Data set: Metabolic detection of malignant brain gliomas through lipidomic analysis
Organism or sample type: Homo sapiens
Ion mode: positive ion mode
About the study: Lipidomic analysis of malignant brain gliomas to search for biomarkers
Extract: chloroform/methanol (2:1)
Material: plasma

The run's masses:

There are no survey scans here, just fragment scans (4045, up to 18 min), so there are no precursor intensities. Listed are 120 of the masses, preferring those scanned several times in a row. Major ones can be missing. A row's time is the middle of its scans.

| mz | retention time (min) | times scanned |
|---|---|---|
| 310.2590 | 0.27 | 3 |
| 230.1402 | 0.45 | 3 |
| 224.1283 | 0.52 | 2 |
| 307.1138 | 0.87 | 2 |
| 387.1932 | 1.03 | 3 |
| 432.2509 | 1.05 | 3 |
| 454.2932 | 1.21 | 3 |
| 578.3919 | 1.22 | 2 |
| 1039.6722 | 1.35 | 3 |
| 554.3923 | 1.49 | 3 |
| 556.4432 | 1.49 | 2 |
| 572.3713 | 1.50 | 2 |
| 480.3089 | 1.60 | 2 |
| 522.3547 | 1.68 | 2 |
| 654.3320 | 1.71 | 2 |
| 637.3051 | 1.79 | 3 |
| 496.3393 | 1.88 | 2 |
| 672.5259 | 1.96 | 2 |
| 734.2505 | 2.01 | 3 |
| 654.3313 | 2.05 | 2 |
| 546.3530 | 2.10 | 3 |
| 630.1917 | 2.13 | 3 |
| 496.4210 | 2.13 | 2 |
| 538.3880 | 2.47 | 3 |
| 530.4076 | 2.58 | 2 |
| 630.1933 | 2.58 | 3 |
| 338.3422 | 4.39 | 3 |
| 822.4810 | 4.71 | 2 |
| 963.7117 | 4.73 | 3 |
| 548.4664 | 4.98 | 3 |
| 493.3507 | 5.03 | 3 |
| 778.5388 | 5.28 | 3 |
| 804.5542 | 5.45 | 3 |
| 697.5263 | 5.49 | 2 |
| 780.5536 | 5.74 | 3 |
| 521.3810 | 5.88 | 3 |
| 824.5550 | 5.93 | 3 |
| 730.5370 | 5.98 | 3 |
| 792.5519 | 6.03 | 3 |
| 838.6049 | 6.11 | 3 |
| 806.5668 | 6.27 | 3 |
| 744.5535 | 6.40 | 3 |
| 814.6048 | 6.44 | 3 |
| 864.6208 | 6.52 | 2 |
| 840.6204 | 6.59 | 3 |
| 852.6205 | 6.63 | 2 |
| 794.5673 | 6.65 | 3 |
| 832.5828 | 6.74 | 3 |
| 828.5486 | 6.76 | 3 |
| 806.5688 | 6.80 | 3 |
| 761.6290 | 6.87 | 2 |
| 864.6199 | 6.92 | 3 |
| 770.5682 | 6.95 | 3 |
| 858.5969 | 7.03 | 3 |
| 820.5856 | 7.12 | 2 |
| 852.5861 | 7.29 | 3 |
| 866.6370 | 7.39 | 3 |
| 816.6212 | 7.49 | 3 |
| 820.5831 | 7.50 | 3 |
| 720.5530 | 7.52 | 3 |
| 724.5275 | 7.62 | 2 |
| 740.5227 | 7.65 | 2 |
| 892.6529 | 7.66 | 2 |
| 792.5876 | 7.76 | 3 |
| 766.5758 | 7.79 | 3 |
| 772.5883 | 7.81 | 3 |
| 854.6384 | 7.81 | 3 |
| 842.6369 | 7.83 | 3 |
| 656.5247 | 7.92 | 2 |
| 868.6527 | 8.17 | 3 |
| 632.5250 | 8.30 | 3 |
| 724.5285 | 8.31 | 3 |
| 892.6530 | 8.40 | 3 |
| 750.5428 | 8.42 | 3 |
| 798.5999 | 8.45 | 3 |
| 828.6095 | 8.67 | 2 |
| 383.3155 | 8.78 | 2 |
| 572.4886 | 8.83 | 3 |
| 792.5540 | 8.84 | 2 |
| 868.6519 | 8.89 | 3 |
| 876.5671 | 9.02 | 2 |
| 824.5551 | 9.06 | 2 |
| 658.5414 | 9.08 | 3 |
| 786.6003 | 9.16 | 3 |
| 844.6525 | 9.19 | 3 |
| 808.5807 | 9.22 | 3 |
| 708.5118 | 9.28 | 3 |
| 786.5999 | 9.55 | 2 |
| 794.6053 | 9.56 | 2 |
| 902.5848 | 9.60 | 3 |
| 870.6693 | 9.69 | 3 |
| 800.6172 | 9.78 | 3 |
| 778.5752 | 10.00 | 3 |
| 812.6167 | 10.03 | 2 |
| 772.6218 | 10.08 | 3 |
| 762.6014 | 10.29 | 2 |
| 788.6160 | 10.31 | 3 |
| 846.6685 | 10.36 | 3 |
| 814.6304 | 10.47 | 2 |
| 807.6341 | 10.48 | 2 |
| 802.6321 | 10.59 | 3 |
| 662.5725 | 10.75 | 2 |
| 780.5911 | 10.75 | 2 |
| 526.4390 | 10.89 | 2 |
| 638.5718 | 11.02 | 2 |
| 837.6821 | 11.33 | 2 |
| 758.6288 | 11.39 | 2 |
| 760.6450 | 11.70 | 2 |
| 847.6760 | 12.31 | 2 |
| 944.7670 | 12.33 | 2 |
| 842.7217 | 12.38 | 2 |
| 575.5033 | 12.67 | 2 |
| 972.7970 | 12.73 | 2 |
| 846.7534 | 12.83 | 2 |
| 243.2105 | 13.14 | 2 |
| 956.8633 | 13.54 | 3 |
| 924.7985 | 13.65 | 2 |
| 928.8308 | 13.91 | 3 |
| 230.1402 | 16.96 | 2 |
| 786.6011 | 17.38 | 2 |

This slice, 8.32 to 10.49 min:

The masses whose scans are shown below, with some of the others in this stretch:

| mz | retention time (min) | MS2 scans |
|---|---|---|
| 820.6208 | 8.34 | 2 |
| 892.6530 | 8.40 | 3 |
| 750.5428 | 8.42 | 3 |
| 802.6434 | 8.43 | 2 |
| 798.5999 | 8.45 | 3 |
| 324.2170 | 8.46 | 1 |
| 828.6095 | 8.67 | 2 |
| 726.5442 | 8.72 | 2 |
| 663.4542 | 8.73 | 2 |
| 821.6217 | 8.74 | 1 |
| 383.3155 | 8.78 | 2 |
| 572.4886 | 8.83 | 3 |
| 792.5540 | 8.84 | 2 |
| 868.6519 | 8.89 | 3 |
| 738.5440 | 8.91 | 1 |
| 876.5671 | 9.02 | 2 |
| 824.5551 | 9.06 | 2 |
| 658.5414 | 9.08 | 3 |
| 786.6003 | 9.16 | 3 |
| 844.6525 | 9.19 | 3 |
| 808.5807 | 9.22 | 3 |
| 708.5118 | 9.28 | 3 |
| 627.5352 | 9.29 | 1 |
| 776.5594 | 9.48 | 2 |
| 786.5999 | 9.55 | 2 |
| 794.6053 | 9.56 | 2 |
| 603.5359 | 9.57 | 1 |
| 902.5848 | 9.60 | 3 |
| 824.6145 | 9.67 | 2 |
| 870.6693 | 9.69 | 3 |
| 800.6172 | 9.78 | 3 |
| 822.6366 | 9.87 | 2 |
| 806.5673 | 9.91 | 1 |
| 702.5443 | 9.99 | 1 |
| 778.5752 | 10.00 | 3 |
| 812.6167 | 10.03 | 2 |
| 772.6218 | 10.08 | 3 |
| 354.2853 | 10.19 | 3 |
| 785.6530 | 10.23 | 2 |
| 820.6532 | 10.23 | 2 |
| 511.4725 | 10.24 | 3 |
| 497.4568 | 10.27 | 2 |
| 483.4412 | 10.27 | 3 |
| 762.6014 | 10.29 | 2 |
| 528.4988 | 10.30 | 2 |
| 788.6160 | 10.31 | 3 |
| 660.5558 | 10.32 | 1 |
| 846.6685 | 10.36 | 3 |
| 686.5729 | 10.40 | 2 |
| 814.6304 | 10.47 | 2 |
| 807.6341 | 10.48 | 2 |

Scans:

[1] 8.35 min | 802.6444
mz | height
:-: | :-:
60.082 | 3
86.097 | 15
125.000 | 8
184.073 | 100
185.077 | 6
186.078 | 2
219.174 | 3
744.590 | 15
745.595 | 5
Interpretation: A weak lead: SM 39:3;O3, C44H85N2O7P, [M+NH4]+. Estimated probability 0.61.
Peaks:
  86.097 C5H12N+
  125.000 C2H6O4P+
  744.590 C42H83NO7P+ (loss of C2H6N2)

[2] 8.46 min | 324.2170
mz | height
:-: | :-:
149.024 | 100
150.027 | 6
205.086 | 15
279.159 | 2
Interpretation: Tentatively 2-O-(3-methylbutyl) 1-O-pentyl benzene-1,2-dicarboxylate, CCCCCOC(=O)c1ccccc1C(=O)OCCC(C)C or a related isomer (C18H26O4, [M+NH4]+). Estimated probability 0.51.
Peaks:
  149.024 C8H5O3+

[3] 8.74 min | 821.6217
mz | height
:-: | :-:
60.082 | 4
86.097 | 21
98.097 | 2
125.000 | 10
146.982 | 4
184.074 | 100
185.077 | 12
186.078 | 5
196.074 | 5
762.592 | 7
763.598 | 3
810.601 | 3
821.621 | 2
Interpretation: A weak lead: PC O-40:6, C48H86NO7P, [M+H]+. What was isolated is the M+1 isotope of that ion. Estimated probability 0.62.

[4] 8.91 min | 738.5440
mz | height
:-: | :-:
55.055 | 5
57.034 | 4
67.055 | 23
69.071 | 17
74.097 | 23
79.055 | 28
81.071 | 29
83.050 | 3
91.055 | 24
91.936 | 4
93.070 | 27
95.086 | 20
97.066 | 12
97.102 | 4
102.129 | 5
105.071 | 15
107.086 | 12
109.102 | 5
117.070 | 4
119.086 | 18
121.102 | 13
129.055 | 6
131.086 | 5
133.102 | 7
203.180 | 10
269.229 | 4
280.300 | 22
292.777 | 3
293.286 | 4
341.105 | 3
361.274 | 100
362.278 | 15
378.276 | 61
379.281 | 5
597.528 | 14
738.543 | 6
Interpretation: Ion formula probably C42H77NO7P+.
Peaks:
  55.055 C4H7+
  57.034 C3H5O+
  67.055 C5H7+
  69.071 C5H9+
  74.097 C4H12N+
  79.055 C6H7+
  81.071 C6H9+
  91.055 C7H7+
  93.070 C7H9+
  95.086 C7H11+
  97.066 C6H9O+
  102.129 C6H16N+
  105.071 C8H9+
  107.086 C8H11+
  109.102 C8H13+
  117.070 C9H9+
  119.086 C9H11+
  121.102 C9H13+
  129.055 C6H9O3+
  131.086 C10H11+
  133.102 C10H13+
  203.180 C15H23+
  269.229 C20H29+
  280.300 C19H38N+
  293.286 C20H37O+
  361.274 C23H37O3+
  378.276 C19H41NO4P+
  597.528 C40H69O3+
  738.543 precursor

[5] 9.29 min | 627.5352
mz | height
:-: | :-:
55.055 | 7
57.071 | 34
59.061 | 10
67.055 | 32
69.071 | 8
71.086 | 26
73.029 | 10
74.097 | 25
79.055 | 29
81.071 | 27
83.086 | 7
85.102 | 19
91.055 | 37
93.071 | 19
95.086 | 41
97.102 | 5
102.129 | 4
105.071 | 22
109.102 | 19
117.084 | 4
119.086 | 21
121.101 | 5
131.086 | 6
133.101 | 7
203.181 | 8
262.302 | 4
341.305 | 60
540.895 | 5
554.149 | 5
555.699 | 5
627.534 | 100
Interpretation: Ion formula probably C41H71O4+. Estimated probability 0.51.
Peaks:
  55.055 C4H7+
  57.071 C4H9+
  67.055 C5H7+
  69.071 C5H9+
  71.086 C5H11+
  73.029 C3H5O2+
  79.055 C6H7+
  81.071 C6H9+
  83.086 C6H11+
  85.102 C6H13+
  91.055 C7H7+
  93.071 C7H9+
  95.086 C7H11+
  97.102 C7H13+
  105.071 C8H9+
  109.102 C8H13+
  119.086 C9H11+
  121.101 C9H13+
  131.086 C10H11+
  133.101 C10H13+
  203.181 C15H23+
  341.305 C21H41O3+
  627.534 precursor

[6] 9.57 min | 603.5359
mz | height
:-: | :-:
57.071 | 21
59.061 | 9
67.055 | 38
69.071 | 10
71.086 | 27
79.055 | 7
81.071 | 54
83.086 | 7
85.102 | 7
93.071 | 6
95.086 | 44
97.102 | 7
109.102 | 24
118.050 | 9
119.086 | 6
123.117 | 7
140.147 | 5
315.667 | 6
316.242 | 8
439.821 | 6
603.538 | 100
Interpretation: C39H71O4+; most likely C39H72O5 as [M+H-H2O]+. No structure assigned. Estimated probability 0.87.
Peaks:
  57.071 C4H9+
  67.055 C5H7+
  69.071 C5H9+
  71.086 C5H11+
  79.055 C6H7+
  81.071 C6H9+
  83.086 C6H11+
  85.102 C6H13+
  93.071 C7H9+
  95.086 C7H11+
  97.102 C7H13+
  109.102 C8H13+
  119.086 C9H11+
  123.117 C9H15+
  316.242 C21H32O2+•
  603.538 precursor

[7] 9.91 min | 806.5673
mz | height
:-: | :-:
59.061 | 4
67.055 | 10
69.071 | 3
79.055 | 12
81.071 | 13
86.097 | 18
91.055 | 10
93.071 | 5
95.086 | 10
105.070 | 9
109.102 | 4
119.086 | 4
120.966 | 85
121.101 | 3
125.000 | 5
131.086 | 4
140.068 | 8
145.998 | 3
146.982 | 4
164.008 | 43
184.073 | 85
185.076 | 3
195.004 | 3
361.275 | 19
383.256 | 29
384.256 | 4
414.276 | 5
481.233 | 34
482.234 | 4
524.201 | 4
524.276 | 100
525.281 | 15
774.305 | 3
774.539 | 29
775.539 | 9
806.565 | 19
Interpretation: Ion formula probably C46H81NO8P+.

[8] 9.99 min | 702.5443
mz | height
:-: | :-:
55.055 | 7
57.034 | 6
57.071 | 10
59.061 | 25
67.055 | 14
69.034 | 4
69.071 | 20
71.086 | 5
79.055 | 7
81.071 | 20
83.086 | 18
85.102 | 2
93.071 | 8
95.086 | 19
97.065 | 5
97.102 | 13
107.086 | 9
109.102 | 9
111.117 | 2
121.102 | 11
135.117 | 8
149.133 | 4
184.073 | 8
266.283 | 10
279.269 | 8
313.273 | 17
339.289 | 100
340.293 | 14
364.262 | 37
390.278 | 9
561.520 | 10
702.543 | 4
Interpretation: Composition C39H77NO7P+; not identified further. Estimated probability 0.99.
Peaks:
  55.055 C4H7+
  57.034 C3H5O+
  57.071 C4H9+
  67.055 C5H7+
  69.034 C4H5O+
  69.071 C5H9+
  71.086 C5H11+
  79.055 C6H7+
  81.071 C6H9+
  83.086 C6H11+
  93.071 C7H9+
  95.086 C7H11+
  97.065 C6H9O+
  97.102 C7H13+
  107.086 C8H11+
  109.102 C8H13+
  121.102 C9H13+
  135.117 C10H15+
  184.073 C5H15NO4P+
  279.269 C19H35O+
  313.273 C19H37O3+
  339.289 C21H39O3+
  364.262 C18H39NO4P+
  390.278 C20H41NO4P+
  702.543 precursor

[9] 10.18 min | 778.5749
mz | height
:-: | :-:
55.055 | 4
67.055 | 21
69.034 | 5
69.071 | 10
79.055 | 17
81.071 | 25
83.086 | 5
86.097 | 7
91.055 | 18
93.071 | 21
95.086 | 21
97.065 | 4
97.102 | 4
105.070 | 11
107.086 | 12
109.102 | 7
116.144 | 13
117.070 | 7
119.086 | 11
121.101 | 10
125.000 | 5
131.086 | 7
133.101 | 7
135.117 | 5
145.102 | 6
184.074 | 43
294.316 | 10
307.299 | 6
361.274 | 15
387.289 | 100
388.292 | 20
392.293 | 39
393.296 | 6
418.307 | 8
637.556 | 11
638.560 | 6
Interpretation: Composition C45H81NO7P+; not identified further. Estimated probability 1.00.
Peaks:
  55.055 C4H7+
  67.055 C5H7+
  69.034 C4H5O+
  69.071 C5H9+
  79.055 C6H7+
  81.071 C6H9+
  83.086 C6H11+
  86.097 C5H12N+
  91.055 C7H7+
  93.071 C7H9+
  95.086 C7H11+
  97.065 C6H9O+
  105.070 C8H9+
  107.086 C8H11+
  109.102 C8H13+
  116.144 C7H18N+
  117.070 C9H9+
  119.086 C9H11+
  121.101 C9H13+
  125.000 C2H6O4P+
  131.086 C10H11+
  133.101 C10H13+
  135.117 C10H15+
  145.102 C11H13+
  184.074 C5H15NO4P+
  294.316 C20H40N+
  307.299 C21H39O+
  361.274 C23H37O3+
  387.289 C25H39O3+
  392.293 C20H43NO4P+
  418.307 C22H45NO4P+

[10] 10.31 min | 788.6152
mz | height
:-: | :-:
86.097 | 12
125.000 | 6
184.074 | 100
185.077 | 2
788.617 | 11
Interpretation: [M+H]+ of PC 36:1, C44H86NO8P (rule-based lipid annotation).
Peaks:
  86.097 C5H12N+
  125.000 C2H6O4P+
  184.074 C5H15NO4P+
  788.617 precursor

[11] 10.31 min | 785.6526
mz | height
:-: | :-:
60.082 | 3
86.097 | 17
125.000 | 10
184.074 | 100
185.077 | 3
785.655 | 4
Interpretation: SM 40:2;O2, C45H89N2O6P, [M+H]+; sphingomyelin by its class-specific fragments.
Peaks:
  86.097 C5H12N+
  125.000 C2H6O4P+
  184.074 C5H15NO4P+
  785.655 precursor

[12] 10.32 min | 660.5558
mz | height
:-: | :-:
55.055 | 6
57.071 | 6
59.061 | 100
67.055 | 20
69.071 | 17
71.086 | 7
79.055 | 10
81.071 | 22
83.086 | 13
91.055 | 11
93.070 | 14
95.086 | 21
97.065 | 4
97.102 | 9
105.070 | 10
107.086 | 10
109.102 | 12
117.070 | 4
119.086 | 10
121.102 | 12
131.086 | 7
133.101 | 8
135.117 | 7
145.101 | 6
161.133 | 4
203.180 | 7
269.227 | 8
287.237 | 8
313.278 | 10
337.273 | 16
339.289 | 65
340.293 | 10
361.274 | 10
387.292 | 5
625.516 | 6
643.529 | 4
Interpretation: Composition C41H74NO5+; not identified further. Estimated probability 1.00. Likely class: Glycerolipids.
Peaks:
  55.055 C4H7+
  57.071 C4H9+
  67.055 C5H7+
  69.071 C5H9+
  71.086 C5H11+
  79.055 C6H7+
  81.071 C6H9+
  83.086 C6H11+
  91.055 C7H7+
  93.070 C7H9+
  95.086 C7H11+
  97.065 C6H9O+
  97.102 C7H13+
  105.070 C8H9+
  107.086 C8H11+
  109.102 C8H13+
  117.070 C9H9+
  119.086 C9H11+
  121.102 C9H13+
  131.086 C10H11+
  133.101 C10H13+
  135.117 C10H15+
  145.101 C11H13+
  161.133 C12H17+
  203.180 C15H23+
  269.227 C20H29+
  287.237 C20H31O+
  337.273 C21H37O3+
  339.289 C21H39O3+
  361.274 C23H37O3+
  387.292 C25H39O3+
  643.529 C41H71O5+ (loss of NH3)

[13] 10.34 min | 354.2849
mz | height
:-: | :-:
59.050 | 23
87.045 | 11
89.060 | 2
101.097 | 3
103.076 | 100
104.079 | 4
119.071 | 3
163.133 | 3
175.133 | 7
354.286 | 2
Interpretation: C17H40NO6+; most likely C17H36O6 as [M+NH4]+. No structure assigned. Estimated probability 0.95.
Peaks:
  59.050 C3H7O+
  87.045 C4H7O2+
  103.076 C5H11O2+
  175.133 C9H19O3+
  354.286 precursor
Candidates for C17H36O6 [M+NH4]+, with the chance of each:
  CCCCOCCOCCOCOCCOCCOCCCC 42%
  other 58%

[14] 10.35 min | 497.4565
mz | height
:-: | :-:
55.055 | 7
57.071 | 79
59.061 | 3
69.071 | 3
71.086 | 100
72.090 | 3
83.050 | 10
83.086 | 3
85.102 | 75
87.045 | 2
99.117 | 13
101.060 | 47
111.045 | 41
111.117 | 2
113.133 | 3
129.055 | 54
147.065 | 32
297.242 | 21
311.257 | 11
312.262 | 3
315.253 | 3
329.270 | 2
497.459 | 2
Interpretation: Composition C31H61O4+; not identified further. Estimated probability 0.99.
Peaks:
  55.055 C4H7+
  57.071 C4H9+
  71.086 C5H11+
  83.050 C5H7O+
  85.102 C6H13+
  99.117 C7H15+
  101.060 C5H9O2+
  111.045 C6H7O2+
  129.055 C6H9O3+
  147.065 C6H11O4+
  297.242 C18H33O3+
  497.459 precursor

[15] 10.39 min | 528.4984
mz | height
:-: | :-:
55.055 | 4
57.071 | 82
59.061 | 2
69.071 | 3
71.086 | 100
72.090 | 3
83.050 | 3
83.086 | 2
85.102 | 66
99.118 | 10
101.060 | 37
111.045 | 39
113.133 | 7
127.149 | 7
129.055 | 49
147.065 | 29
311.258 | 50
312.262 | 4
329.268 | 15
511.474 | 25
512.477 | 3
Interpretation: C32H66NO4+; most likely C32H62O4 as [M+NH4]+. No structure assigned. Estimated probability 0.99.
Peaks:
  57.071 C4H9+
  71.086 C5H11+
  85.102 C6H13+
  99.118 C7H15+
  101.060 C5H9O2+
  111.045 C6H7O2+
  113.133 C8H17+
  127.149 C9H19+
  129.055 C6H9O3+
  147.065 C6H11O4+
  329.268 C19H37O4+
  511.474 C32H63O4+ (loss of NH3)
Candidates for C32H62O4 [M+NH4]+, with the chance of each:
  bis(11-methyldodecyl) hexanedioate, CC(C)CCCCCCCCCCOC(=O)CCCCC(=O)OCCCCCCCCCCC(C)C 23%
  ditridecyl hexanedioate, CCCCCCCCCCCCCOC(=O)CCCCC(=O)OCCCCCCCCCCCCC 6%
  bis(3-butylnonyl) hexanedioate, CCCCCCC(CCCC)CCOC(=O)CCCCC(=O)OCCC(CCCC)CCCCCC 5%
  other 66%

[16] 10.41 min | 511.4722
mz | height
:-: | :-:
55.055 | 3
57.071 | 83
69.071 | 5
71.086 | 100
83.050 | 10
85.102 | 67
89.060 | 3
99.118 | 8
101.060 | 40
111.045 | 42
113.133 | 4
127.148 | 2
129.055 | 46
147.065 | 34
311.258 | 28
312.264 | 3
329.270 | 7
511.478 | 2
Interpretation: Composition C32H63O4+; not identified further. Estimated probability 0.98. Likely class: Fatty Acyls.
Peaks:
  57.071 C4H9+
  69.071 C5H9+
  71.086 C5H11+
  83.050 C5H7O+
  85.102 C6H13+
  99.118 C7H15+
  101.060 C5H9O2+
  111.045 C6H7O2+
  129.055 C6H9O3+
  147.065 C6H11O4+
  311.258 C19H35O3+
  329.270 C19H37O4+
  511.478 precursor

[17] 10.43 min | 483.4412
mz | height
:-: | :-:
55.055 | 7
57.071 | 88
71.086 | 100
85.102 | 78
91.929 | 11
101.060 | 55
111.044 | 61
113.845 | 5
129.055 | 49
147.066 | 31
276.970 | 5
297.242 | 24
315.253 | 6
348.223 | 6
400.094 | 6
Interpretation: C30H59O4+; most likely C30H58O4 as [M+H]+. No structure assigned. Estimated probability 0.98. Likely class: Fatty Acyls.
Peaks:
  55.055 C4H7+
  57.071 C4H9+
  71.086 C5H11+
  85.102 C6H13+
  101.060 C5H9O2+
  111.044 C6H7O2+
  129.055 C6H9O3+
  147.066 C6H11O4+
  297.242 C18H33O3+
  315.253 C18H35O4+
Candidates for C30H58O4 [M+H]+, with the chance of each:
  bis(10-methylundecyl) hexanedioate, CC(C)CCCCCCCCCOC(=O)CCCCC(=O)OCCCCCCCCCC(C)C 24%
  didodecyl hexanedioate, CCCCCCCCCCCCOC(=O)CCCCC(=O)OCCCCCCCCCCCC 9%
  bis(2-ethyldecyl) hexanedioate, CCCCCCCCC(CC)COC(=O)CCCCC(=O)OCC(CC)CCCCCCCC 5%
  bis(2-butyloctyl) hexanedioate, CCCCCCC(CCCC)COC(=O)CCCCC(=O)OCC(CCCC)CCCCCC 4%
  other 58%

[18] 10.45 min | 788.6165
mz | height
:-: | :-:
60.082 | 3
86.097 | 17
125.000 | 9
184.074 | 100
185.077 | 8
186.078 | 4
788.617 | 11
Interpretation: [M+H]+ of PC 36:1, C44H86NO8P (rule-based lipid annotation).
Peaks:
  86.097 C5H12N+
  125.000 C2H6O4P+
  184.074 C5H15NO4P+
  788.617 precursor

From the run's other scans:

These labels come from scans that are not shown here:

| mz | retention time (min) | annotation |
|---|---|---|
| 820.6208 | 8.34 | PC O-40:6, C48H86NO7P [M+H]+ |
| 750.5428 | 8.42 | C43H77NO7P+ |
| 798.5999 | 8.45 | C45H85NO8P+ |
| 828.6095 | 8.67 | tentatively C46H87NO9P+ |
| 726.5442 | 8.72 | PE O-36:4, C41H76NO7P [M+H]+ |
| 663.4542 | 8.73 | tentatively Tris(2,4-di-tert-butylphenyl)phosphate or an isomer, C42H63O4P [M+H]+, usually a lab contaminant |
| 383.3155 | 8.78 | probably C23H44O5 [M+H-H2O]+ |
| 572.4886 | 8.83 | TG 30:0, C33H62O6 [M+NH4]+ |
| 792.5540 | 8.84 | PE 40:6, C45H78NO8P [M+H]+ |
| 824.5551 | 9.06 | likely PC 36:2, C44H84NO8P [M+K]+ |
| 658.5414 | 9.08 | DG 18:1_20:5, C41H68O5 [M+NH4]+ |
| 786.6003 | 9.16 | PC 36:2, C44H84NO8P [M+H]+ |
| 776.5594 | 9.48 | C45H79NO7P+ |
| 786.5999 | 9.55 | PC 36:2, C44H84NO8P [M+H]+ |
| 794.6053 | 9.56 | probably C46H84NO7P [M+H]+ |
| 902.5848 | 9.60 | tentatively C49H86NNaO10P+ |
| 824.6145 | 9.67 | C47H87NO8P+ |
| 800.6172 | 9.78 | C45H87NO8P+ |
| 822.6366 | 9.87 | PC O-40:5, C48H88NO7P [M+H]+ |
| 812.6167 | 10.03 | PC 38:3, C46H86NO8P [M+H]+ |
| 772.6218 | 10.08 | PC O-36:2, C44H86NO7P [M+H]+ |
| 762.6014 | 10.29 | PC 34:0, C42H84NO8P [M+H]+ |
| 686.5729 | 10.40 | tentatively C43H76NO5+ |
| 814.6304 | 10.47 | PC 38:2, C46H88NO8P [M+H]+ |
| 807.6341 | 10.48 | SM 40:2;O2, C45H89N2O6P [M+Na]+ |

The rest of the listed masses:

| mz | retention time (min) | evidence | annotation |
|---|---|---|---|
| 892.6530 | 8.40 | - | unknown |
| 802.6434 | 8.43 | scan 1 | tentatively SM 39:3;O3, C44H85N2O7P [M+NH4]+ |
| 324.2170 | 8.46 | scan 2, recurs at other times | tentatively 2-O-(3-methylbutyl) 1-O-pentyl benzene-1,2-dicarboxylate or an isomer, C18H26O4 [M+NH4]+, usually a lab contaminant (perhaps background, or a peak's tail) |
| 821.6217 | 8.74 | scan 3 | perhaps an isotope peak of C48H87NO7P+ |
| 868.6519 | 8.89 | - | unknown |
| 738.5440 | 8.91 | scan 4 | tentatively C42H77NO7P+ |
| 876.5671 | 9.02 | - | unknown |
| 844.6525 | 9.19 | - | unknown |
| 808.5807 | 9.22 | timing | probably [M+Na]+ of the molecule that gives 786.6003 (PC 36:2) |
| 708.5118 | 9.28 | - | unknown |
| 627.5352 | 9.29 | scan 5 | tentatively C41H71O4+ |
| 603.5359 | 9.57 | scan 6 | probably C39H72O5 [M+H-H2O]+ |
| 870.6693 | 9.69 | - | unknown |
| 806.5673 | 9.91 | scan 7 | tentatively C46H81NO8P+ |
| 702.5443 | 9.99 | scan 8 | C39H77NO7P+ |
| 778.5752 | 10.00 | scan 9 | C45H81NO7P+ |
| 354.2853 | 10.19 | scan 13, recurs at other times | probably C17H36O6 [M+NH4]+ (perhaps background, or a peak's tail) |
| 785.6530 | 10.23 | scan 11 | SM 40:2;O2, C45H89N2O6P [M+H]+ |
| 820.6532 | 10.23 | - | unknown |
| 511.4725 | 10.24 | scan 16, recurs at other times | C32H63O4+ (perhaps background, or a peak's tail) |
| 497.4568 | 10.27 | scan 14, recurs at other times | C31H61O4+ (perhaps background, or a peak's tail) |
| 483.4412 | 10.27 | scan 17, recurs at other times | probably C30H58O4 [M+H]+ (perhaps background, or a peak's tail) |
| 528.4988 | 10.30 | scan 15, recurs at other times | probably C32H62O4 [M+NH4]+ (perhaps background, or a peak's tail) |
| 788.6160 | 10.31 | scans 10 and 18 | PC 36:1, C44H86NO8P [M+H]+ |
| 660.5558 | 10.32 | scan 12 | C41H74NO5+ |
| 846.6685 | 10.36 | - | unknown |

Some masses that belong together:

- At 9.16 min, 2 masses probably come from one molecule, PC 36:2 (C44H84NO8P): 786.6003 [M+H]+ and 808.5807 [M+Na]+.